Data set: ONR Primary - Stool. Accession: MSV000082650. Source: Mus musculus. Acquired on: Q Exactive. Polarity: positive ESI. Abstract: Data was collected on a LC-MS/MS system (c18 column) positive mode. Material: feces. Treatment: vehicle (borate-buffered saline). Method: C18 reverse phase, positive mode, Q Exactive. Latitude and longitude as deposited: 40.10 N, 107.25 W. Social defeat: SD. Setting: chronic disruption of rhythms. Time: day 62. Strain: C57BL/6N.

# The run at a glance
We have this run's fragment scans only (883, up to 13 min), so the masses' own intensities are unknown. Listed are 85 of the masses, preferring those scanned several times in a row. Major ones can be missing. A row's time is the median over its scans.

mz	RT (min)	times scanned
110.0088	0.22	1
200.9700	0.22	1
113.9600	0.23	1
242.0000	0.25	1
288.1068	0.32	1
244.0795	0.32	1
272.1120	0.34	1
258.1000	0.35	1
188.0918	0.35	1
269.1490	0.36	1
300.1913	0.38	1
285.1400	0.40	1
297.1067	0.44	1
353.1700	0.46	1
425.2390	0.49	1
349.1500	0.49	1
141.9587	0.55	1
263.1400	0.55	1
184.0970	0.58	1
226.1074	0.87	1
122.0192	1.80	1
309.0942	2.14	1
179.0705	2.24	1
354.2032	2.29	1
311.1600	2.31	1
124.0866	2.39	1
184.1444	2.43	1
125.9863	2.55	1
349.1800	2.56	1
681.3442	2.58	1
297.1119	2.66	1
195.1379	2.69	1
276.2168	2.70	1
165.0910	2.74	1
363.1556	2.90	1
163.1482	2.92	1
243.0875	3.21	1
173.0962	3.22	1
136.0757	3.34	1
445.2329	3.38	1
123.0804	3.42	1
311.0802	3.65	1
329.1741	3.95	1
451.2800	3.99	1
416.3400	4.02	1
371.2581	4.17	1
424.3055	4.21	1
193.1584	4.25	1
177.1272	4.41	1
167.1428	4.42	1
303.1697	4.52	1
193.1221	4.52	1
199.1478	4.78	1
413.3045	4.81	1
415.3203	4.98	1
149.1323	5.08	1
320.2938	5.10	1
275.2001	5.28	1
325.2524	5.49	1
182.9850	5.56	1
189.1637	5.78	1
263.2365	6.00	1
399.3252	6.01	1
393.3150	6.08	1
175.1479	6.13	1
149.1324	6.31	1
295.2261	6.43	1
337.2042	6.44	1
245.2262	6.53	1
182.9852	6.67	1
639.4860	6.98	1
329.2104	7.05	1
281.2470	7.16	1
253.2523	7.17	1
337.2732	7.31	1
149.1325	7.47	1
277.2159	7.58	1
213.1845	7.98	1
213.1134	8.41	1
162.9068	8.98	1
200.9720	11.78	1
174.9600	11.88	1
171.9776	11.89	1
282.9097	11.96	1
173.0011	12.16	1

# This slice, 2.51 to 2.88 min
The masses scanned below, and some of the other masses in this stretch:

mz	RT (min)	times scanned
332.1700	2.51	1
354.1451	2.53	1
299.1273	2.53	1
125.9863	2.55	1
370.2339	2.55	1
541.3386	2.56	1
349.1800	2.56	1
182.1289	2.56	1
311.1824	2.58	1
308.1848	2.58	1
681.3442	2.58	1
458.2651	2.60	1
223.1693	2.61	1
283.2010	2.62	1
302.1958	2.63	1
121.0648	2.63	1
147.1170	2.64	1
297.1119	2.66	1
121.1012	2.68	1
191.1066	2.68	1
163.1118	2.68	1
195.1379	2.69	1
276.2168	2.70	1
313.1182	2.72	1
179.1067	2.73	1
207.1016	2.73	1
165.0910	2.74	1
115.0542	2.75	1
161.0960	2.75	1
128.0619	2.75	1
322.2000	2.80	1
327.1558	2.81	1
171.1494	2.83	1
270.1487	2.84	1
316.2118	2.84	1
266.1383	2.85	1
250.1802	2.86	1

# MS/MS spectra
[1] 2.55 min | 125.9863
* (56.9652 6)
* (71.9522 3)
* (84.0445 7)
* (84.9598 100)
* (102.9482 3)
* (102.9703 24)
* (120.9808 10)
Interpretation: Probably not a sample metabolite as such: calcium adduct ion, CaC3H4NO2+. Estimated probability 0.65.

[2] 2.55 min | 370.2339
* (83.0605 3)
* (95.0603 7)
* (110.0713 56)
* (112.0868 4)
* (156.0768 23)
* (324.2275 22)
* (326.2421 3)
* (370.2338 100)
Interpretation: Best ion formula, uncertain: C18H32N3O5+. Estimated probability 0.84.
Annotated peaks:
  m/z 83.0605 C4H7N2+
  m/z 95.0603 C5H7N2+
  m/z 110.0713 C5H8N3+
  m/z 112.0868 C5H10N3+
  m/z 156.0768 C6H10N3O2+
  m/z 324.2275 C17H30N3O3+ (loss of CH2O2)
  m/z 370.2338 C18H32N3O5+ (precursor)

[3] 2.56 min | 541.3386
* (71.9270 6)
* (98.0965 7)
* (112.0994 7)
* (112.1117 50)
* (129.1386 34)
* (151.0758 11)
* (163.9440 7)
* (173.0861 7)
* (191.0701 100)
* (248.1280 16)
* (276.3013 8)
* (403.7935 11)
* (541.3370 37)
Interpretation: C30H45N4O5+; most likely C30H44N4O5 as [M+H]+. No structure assigned. This scan alone may not settle the call. Estimated probability 0.82.
Annotated peaks:
  m/z 98.0965 C6H12N+
  m/z 112.1117 C7H14N+
  m/z 129.1386 C7H17N2+
  m/z 151.0758 C9H11O2+
  m/z 191.0701 C11H11O3+
  m/z 248.1280 C14H18NO3+
  m/z 541.3370 C30H45N4O5+ (precursor)

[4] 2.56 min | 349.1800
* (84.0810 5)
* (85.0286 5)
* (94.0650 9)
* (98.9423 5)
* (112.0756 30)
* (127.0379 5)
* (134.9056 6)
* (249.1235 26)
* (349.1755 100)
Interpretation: By mass alone: 112.0756 C6H10NO+, 94.0650 C6H8N+, 85.0286 C4H5O2+, 84.0810 C5H10N+. Commonly read as 84.0810 (lysine or pipecolate immonium), though other structures fit.

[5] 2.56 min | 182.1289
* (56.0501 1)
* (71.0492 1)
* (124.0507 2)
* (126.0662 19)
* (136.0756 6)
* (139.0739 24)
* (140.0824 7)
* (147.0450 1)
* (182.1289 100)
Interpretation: Best ion formula, uncertain: C9H16N3O+. Estimated probability 0.58.
Annotated peaks:
  m/z 56.0501 C3H6N+ (loss of C6H10N2O)
  m/z 124.0507 C5H6N3O+ (loss of C4H10)
  m/z 126.0662 C5H8N3O+ (loss of C4H8)
  m/z 136.0756 C8H10NO+ (loss of CH6N2)
  m/z 139.0739 C6H9N3O+•
  m/z 140.0824 C6H10N3O+ (loss of C3H6)
  m/z 182.1289 C9H16N3O+ (precursor)

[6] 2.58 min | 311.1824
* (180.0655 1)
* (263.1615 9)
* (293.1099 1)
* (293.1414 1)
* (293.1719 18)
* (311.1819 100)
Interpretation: Best ion formula, uncertain: C15H28NaO5+. Estimated probability 0.78.
Annotated peaks:
  m/z 263.1615 C14H24NaO3+ (loss of CH4O2)
  m/z 293.1719 C15H26NaO4+ (loss of H2O)
  m/z 311.1819 C15H28NaO5+ (precursor)

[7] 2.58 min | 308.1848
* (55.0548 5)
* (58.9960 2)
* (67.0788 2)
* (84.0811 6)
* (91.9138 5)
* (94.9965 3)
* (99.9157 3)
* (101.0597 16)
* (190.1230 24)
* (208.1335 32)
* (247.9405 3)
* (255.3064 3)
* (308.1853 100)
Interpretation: Best ion formula, uncertain: C17H26NO4+. Estimated probability 0.77.
Annotated peaks:
  m/z 55.0548 C4H7+
  m/z 84.0811 C5H10N+
  m/z 101.0597 C5H9O2+
  m/z 190.1230 C12H16NO+ (loss of C5H10O3)
  m/z 208.1335 C12H18NO2+ (loss of C5H8O2)
  m/z 308.1853 C17H26NO4+ (precursor)

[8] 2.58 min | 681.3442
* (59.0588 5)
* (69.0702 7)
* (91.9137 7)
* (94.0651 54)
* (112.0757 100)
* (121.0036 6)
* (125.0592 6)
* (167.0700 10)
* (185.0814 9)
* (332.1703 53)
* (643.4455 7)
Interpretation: Formula candidates: C30H53N2O15+, score 0.15. By mass alone: 112.0757 C6H10NO+, 94.0651 C6H8N+, 69.0702 C5H9+.

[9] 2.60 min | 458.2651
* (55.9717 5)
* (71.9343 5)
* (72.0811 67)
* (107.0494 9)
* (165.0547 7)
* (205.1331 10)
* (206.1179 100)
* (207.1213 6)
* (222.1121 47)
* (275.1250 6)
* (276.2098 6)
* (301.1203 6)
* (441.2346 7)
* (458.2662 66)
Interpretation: C25H36N3O5+; most likely C25H35N3O5 as [M+H]+. No structure assigned. This scan alone may not settle the call. Estimated probability 0.89.
Candidates for C25H35N3O5 [M+H]+, with the chance of each:
  NCCCCN(CCCNC(=O)CCc1ccc(O)cc1)C(=O)CCc1ccc(O)c(O)c1 (in silico): 0.08
  NCCCCN(CCCNC(=O)CCc1ccc(O)c(O)c1)C(=O)CCc1ccc(O)cc1 (in silico): 0.05
  something else: 0.87
Annotated peaks:
  m/z 72.0811 C4H10N+
  m/z 107.0494 C7H7O+
  m/z 165.0547 C9H9O3+
  m/z 205.1331 C12H17N2O+
  m/z 206.1179 C12H16NO2+
  m/z 222.1121 C12H16NO3+
  m/z 458.2662 C25H36N3O5+ (precursor)

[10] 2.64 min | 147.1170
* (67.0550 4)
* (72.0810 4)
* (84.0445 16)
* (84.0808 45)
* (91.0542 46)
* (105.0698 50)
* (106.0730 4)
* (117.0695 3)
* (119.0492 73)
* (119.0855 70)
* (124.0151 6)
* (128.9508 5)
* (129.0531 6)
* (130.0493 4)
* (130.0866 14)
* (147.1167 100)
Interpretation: Neutral losses: C2H4 to 119.0855, C3H6 to 105.0698, C4H8 to 91.0542. By mass alone: 119.0855 C9H11+, 105.0698 C8H9+, 91.0542 C7H7+. Commonly read as 91.0542 (benzyl or tropylium), though other structures fit.

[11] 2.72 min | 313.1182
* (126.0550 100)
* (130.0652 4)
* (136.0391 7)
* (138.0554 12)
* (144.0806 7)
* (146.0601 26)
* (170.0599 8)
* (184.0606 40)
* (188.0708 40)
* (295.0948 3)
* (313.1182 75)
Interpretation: Tentatively Calipyridone C, Cc1cc(O)cc(=O)n1C(Cc1c[nH]c2ccccc12)C(=O)O (C17H16N2O4, [M+H]+). Estimated probability 0.52.
Candidates for C17H16N2O4 [M+H]+, with the chance of each:
  Calipyridone C, Cc1cc(O)cc(=O)n1C(Cc1c[nH]c2ccccc12)C(=O)O: 0.52
  something else: 0.48
Annotated peaks:
  m/z 126.0550 C6H8NO2+ (loss of C11H9NO2)
  m/z 136.0391 C7H6NO2+ (loss of C10H11NO2)
  m/z 138.0554 C7H8NO2+ (loss of C10H9NO2)
  m/z 144.0806 C10H10N+ (loss of C7H7NO4)
  m/z 146.0601 C9H8NO+ (loss of C8H9NO3)
  m/z 170.0599 C11H8NO+ (loss of C6H9NO3)
  m/z 184.0606 C8H10NO4+ (loss of C9H7N)
  m/z 188.0708 C11H10NO2+ (loss of C6H7NO2)
  m/z 313.1182 C17H17N2O4+ (precursor)

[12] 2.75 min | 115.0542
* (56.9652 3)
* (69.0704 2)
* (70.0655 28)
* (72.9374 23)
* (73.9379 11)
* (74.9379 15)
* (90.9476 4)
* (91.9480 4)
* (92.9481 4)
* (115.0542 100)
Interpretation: No annotation.

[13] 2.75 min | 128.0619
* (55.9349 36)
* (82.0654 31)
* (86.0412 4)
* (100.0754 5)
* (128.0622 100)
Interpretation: Likely inorganic or metal-containing ion. This scan alone may not settle the call. Estimated probability 0.78.

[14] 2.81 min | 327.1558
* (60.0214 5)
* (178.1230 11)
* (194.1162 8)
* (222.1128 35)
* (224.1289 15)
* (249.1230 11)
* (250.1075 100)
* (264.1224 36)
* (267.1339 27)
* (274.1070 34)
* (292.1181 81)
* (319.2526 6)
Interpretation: The ion is C18H24NaO4+. This ion alone may not settle the call. Some main peaks are unassigned, so the spectrum may be mixed.

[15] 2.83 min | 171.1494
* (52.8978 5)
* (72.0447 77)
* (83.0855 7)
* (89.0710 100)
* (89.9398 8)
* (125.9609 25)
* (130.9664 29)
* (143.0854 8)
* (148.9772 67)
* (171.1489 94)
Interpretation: [M+H]+ of C9H18N2O; a weak lead is 3-Cyclohexyl-1,1-dimethylurea, CN(C)C(=O)NC1CCCCC1 or something close to it. Estimated probability 0.64.
Candidates for C9H18N2O [M+H]+, with the chance of each:
  3-Cyclohexyl-1,1-dimethylurea, CN(C)C(=O)NC1CCCCC1: 0.47
  something else: 0.53
Annotated peaks:
  m/z 72.0447 C3H6NO+ (loss of C6H13N)
  m/z 83.0855 C6H11+ (loss of C3H8N2O)
  m/z 89.0710 C3H9N2O+ (loss of C6H10)
  m/z 171.1489 C9H19N2O+ (precursor)

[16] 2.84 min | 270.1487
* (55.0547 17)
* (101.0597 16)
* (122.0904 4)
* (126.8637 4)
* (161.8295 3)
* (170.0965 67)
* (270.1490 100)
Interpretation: C17H20NO2+; most likely C17H20NO2 as [M]+. No structure assigned. Estimated probability 0.79.
Candidates for C17H20NO2 [M]+, with the chance of each:
  O=C(O)CCCC[n+]1ccc(Cc2ccccc2)cc1 (in silico): 0.09
  O=C(O)CCCC[n+]1cccc(Cc2ccccc2)c1 (in silico): 0.08
  something else: 0.83
Annotated peaks:
  m/z 55.0547 C4H7+
  m/z 101.0597 C5H9O2+ (loss of C12H11N)
  m/z 170.0965 C12H12N+ (loss of C5H8O2)
  m/z 270.1490 C17H20NO2+ (precursor)

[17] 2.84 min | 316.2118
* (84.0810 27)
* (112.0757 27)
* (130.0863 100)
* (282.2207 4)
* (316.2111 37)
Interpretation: C16H30NO5+; most likely C16H29NO5 as [M+H]+. No structure assigned. Estimated probability 0.73.
Annotated peaks:
  m/z 84.0810 C5H10N+
  m/z 112.0757 C6H10NO+
  m/z 130.0863 C6H12NO2+ (loss of C10H18O3)
  m/z 316.2111 C16H30NO5+ (precursor)

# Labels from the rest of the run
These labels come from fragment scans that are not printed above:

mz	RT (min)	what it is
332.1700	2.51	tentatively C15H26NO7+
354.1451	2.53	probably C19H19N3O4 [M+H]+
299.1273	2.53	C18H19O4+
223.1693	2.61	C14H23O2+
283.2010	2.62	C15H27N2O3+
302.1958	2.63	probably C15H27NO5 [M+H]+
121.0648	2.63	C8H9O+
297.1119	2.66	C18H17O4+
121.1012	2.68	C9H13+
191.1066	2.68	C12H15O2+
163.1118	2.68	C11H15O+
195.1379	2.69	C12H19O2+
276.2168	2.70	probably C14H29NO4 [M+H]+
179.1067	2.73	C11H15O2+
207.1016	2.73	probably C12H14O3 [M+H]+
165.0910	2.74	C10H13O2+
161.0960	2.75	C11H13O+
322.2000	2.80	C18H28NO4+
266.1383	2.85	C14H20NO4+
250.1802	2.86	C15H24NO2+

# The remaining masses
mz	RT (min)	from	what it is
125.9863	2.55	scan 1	probably a calcium adduct ion
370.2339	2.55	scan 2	tentatively C18H32N3O5+
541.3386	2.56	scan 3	probably C30H44N4O5 [M+H]+
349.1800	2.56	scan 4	no label
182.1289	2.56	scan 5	tentatively C9H16N3O+
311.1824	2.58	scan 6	tentatively C15H28NaO5+
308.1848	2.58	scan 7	tentatively C17H26NO4+
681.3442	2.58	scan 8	no label
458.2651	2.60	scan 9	probably C25H35N3O5 [M+H]+
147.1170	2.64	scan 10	no label
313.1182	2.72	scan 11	tentatively Calipyridone C, C17H16N2O4 [M+H]+
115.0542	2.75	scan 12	no label
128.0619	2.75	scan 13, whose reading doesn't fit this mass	no label
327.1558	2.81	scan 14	probably C18H24NaO4+ (the spectrum may be mixed)
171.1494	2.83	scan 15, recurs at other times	tentatively 3-Cyclohexyl-1,1-dimethylurea or an isomer, C9H18N2O [M+H]+ (perhaps background, or a peak's tail)
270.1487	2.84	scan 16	probably C17H20NO2 [M]+
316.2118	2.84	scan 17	probably C16H29NO5 [M+H]+